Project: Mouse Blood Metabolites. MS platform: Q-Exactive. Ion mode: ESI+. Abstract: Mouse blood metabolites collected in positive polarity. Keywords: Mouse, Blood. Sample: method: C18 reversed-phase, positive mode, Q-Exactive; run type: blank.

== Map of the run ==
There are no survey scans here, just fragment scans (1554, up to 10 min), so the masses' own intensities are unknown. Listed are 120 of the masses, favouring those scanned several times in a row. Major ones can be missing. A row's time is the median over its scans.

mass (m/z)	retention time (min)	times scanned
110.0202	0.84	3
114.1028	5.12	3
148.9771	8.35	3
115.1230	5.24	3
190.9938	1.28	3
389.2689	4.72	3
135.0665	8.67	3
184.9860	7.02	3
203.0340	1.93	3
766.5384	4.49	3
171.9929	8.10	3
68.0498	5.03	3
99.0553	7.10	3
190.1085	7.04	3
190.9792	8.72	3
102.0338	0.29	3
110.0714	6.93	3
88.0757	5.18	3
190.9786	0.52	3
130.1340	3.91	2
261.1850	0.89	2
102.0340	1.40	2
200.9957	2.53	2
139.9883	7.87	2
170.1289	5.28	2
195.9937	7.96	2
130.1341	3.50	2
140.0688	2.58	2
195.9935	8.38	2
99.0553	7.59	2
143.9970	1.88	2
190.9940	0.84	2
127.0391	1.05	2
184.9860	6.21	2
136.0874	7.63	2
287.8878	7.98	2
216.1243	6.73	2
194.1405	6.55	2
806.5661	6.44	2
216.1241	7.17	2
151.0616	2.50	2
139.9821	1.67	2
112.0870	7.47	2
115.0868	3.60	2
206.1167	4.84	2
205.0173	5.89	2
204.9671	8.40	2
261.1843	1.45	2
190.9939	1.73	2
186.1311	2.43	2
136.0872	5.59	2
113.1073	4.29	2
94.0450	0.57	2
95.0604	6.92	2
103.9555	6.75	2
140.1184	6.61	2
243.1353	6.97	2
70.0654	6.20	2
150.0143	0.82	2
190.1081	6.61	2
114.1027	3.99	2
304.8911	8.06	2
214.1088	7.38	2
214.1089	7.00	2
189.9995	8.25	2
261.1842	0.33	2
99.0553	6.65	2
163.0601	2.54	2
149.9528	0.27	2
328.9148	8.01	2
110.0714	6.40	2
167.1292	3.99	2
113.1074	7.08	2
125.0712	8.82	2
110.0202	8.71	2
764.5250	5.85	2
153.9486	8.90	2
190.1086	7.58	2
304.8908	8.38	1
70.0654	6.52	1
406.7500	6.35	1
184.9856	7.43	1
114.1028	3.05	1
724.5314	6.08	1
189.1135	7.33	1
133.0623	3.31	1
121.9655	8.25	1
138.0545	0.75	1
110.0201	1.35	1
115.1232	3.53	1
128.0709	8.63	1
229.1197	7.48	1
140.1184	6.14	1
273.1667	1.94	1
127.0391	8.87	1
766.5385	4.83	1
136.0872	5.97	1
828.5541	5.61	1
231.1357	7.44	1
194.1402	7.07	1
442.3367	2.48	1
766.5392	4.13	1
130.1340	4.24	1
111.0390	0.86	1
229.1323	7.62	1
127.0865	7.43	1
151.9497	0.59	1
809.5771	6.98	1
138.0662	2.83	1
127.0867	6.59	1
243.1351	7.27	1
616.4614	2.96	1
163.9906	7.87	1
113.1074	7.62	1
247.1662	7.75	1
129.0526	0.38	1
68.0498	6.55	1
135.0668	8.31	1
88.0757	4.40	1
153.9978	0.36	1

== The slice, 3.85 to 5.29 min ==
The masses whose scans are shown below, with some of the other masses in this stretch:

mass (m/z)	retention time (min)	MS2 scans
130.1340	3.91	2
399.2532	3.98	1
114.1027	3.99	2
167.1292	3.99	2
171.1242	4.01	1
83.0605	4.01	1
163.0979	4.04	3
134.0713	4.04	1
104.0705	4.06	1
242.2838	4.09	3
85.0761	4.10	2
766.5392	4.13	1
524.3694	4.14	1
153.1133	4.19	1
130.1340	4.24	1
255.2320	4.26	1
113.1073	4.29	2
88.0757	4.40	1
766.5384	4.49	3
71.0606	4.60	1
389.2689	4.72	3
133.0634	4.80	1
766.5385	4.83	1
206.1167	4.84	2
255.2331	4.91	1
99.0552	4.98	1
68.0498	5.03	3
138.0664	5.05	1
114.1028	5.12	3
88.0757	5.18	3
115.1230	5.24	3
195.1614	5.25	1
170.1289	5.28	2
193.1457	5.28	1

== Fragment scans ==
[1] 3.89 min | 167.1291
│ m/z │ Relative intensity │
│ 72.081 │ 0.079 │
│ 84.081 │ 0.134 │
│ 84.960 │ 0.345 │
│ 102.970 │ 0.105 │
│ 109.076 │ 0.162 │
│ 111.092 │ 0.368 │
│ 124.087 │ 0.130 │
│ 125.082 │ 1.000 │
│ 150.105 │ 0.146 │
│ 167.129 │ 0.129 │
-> Ion formula C8H15N4+; adduct and structure open. Confidence 0.99.
Fragment ions: 167.129 C8H15N4+ precursor | 125.082 C5H9N4+ (loss of C3H6) | 124.087 C6H10N3+ (loss of C2H5N) | 111.092 C6H11N2+ (loss of C2H4N2) | 109.076 C6H9N2+ (loss of C2H6N2) | 84.081 C5H10N+ (loss of C3H5N3) | 72.081 C4H10N+ (loss of C4H5N3)

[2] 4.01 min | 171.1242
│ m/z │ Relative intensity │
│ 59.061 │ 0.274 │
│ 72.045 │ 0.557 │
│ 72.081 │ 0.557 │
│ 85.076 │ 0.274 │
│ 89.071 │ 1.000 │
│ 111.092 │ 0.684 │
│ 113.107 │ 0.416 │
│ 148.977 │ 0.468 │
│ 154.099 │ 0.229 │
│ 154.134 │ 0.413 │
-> Ion C7H15N4O+, likely [M+H]+ of C7H14N4O; structure open. Confidence 0.70.
Fragment ions: 113.107 C6H13N2+ (loss of CH2N2O) | 111.092 C6H11N2+ (loss of CH4N2O) | 89.071 C3H9N2O+ (loss of C4H6N2) | 85.076 C4H9N2+ (loss of C3H6N2O) | 72.081 C4H10N+ (loss of C3H5N3O) | 72.045 C3H6NO+ (loss of C4H9N3) | 59.061 C2H7N2+

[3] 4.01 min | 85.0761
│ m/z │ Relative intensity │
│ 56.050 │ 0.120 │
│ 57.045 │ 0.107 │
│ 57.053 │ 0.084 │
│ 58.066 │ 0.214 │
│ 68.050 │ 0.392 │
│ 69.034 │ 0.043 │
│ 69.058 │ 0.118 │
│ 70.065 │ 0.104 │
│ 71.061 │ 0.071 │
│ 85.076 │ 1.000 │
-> Ion formula C4H9N2+; adduct and structure open. Confidence 0.92.
Fragment ions: 85.076 C4H9N2+ precursor | 71.061 C3H7N2+ (loss of CH2) | 68.050 C4H6N+ (loss of NH3) | 58.066 C3H8N+ (loss of HCN) | 57.045 C2H5N2+ (loss of C2H4) | 56.050 C3H6N+ (loss of CH3N)

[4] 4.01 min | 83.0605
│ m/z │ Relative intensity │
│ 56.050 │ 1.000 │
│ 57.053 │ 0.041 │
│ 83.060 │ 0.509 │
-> Ion C4H7N2+, likely [M+H]+ of C4H6N2; structure open. Confidence 0.95.
Fragment ions: 83.060 C4H7N2+ precursor | 56.050 C3H6N+ (loss of HCN)
Ranked candidates for C4H6N2 [M+H]+: Fomepizole, Cc1cn[nH]c1, p=39% | 4-methylimidazole, Cc1cnc[nH]1, p=9% | none of these, p=52%

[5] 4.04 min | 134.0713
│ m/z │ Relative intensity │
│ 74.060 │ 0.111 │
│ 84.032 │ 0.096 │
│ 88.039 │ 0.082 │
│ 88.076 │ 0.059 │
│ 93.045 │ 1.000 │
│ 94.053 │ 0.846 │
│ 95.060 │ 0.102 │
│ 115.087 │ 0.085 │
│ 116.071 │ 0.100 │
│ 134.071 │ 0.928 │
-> Ion formula C7H8N3+; adduct and structure open. Confidence 1.00.
Fragment ions: 134.071 C7H8N3+ precursor | 95.060 C5H7N2+ (loss of C2HN) | 94.053 C5H6N2+• | 93.045 C5H5N2+ (loss of C2H3N)

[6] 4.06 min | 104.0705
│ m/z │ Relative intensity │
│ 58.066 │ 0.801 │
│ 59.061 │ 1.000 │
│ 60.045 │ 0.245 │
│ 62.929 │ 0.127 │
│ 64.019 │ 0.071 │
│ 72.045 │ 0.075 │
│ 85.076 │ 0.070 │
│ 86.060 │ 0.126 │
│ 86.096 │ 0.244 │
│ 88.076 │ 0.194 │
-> Ion C4H10NO2+, likely [M+H]+ of C4H9NO2; structure open.

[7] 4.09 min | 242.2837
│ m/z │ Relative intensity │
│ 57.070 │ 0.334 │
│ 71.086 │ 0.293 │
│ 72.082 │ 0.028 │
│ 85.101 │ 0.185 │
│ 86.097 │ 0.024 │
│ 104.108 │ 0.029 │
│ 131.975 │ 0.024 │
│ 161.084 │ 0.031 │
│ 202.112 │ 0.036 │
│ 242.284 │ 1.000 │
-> Ion formula C16H36N+; adduct and structure open. Confidence 1.00.
Fragment ions: 242.284 C16H36N+ precursor | 86.097 C5H12N+ | 85.101 C6H13+ | 72.082 C4H10N+ | 71.086 C5H11+ | 57.070 C4H9+

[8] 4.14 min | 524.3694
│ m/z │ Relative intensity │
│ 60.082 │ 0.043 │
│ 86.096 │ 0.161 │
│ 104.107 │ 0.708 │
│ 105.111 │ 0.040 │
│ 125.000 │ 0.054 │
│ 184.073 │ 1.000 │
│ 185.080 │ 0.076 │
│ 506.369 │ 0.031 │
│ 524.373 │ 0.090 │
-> Fragments are those of a lysophosphatidylcholine. Mass fits LPC 18:0, C26H54NO7P, as [M+H]+.
Fragment ions: 524.373 C26H55NO7P+ precursor | 184.073 C5H15NO4P+ | 125.000 C2H6O4P+ | 104.107 C5H14NO+ | 86.096 C5H12N+ | 60.082 C3H10N+

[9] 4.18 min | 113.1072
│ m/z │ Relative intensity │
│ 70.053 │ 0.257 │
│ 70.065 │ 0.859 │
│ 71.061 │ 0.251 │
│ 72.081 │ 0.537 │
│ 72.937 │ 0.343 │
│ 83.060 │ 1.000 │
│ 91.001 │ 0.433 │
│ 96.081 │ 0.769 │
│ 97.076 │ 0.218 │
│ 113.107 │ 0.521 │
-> Ion formula C6H13N2+; adduct and structure open. Confidence 1.00.
Fragment ions: 113.107 C6H13N2+ precursor | 97.076 C5H9N2+ (loss of CH4) | 96.081 C6H10N+ (loss of NH3) | 83.060 C4H7N2+ (loss of C2H6) | 72.081 C4H10N+ (loss of C2H3N) | 71.061 C3H7N2+ (loss of C3H6) | 70.065 C4H8N+ (loss of C2H5N)

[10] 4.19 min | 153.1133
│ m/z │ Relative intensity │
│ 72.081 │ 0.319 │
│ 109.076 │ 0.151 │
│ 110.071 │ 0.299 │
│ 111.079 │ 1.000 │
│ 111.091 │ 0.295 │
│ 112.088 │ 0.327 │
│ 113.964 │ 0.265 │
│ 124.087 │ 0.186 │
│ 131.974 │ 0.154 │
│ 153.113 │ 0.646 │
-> Ion formula C7H13N4+; adduct and structure open. Confidence 1.00.
Fragment ions: 153.113 C7H13N4+ precursor | 124.087 C6H10N3+ (loss of CH3N) | 112.088 C5H10N3+ (loss of C2H3N) | 111.091 C6H11N2+ (loss of CH2N2) | 110.071 C5H8N3+ (loss of C2H5N) | 109.076 C6H9N2+ (loss of CH4N2) | 72.081 C4H10N+ (loss of C3H3N3)

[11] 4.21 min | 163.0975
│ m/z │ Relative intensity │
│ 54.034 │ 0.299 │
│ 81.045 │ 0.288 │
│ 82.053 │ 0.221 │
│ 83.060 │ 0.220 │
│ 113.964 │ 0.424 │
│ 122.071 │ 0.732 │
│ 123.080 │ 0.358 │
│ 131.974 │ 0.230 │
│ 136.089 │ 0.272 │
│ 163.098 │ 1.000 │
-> Ion formula C8H11N4+; adduct and structure open. Confidence 1.00.
Fragment ions: 163.098 C8H11N4+ precursor | 123.080 C6H9N3+• | 122.071 C6H8N3+ (loss of C2H3N) | 83.060 C4H7N2+ (loss of C4H4N2) | 81.045 C4H5N2+ (loss of C4H6N2) | 54.034 C3H4N+

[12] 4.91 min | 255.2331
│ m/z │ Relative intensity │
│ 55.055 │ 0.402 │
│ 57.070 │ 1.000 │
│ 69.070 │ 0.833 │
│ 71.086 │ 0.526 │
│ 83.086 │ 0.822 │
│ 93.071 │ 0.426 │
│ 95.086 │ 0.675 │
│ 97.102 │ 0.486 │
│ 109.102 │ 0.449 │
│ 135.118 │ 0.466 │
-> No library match. No formula scored well. Small ions: 109.102 C8H13+, 97.102 C7H13+, 95.086 C7H11+, 83.086 C6H11+, 71.086 C5H11+, 69.070 C5H9+, 57.070 C4H9+, 55.055 C4H7+.

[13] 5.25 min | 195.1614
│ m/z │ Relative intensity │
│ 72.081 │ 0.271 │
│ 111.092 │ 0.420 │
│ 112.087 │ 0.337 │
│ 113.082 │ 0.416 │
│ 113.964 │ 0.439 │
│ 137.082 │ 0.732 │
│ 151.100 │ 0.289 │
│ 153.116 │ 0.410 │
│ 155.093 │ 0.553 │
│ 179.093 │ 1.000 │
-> Ion formula probably C10H19N4+. This spectrum alone may not be enough to confirm it. Confidence 0.67.
Fragment ions: 137.082 C6H9N4+ (loss of C4H10) | 113.082 C4H9N4+ (loss of C6H10) | 112.087 C5H10N3+ (loss of C5H9N) | 111.092 C6H11N2+ (loss of C4H8N2) | 72.081 C4H10N+

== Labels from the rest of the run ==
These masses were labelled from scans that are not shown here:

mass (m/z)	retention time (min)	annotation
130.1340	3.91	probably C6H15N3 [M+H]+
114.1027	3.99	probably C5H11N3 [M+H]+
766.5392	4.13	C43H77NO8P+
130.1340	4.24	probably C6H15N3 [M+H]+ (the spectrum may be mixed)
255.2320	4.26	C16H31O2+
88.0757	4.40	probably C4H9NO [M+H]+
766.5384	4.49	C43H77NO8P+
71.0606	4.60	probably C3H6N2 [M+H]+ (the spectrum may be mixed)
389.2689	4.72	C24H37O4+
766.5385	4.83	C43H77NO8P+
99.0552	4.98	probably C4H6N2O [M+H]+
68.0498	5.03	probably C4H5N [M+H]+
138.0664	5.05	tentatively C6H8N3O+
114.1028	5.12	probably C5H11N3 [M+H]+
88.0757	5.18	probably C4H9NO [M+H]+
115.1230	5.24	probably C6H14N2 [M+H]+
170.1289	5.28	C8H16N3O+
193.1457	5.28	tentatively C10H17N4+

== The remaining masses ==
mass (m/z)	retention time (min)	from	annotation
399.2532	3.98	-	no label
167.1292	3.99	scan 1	C8H15N4+
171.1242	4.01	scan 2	probably C7H14N4O [M+H]+
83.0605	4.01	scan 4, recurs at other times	probably C4H6N2 [M+H]+ (perhaps background, or a peak's tail)
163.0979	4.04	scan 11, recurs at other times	C8H11N4+ (perhaps background, or a peak's tail)
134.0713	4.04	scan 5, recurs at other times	C7H8N3+ (perhaps background, or a peak's tail)
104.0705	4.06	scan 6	probably C4H9NO2 [M+H]+
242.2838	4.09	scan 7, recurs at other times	C16H36N+ (perhaps background, or a peak's tail)
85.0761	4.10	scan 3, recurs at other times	C4H9N2+ (perhaps background, or a peak's tail)
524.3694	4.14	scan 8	LPC 18:0, C26H54NO7P [M+H]+
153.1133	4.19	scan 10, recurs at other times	C7H13N4+ (perhaps background, or a peak's tail)
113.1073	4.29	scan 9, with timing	probably [M+H-NH3]+ of the molecule that gives 130.1340 (C6H15N3)
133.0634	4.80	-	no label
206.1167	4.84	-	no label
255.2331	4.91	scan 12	no label
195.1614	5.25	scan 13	tentatively C10H19N4+

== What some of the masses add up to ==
- At 4.24 min, 2 masses probably come from one molecule, C6H15N3: 130.1340 [M+H]+ and 113.1073 [M+H-NH3]+.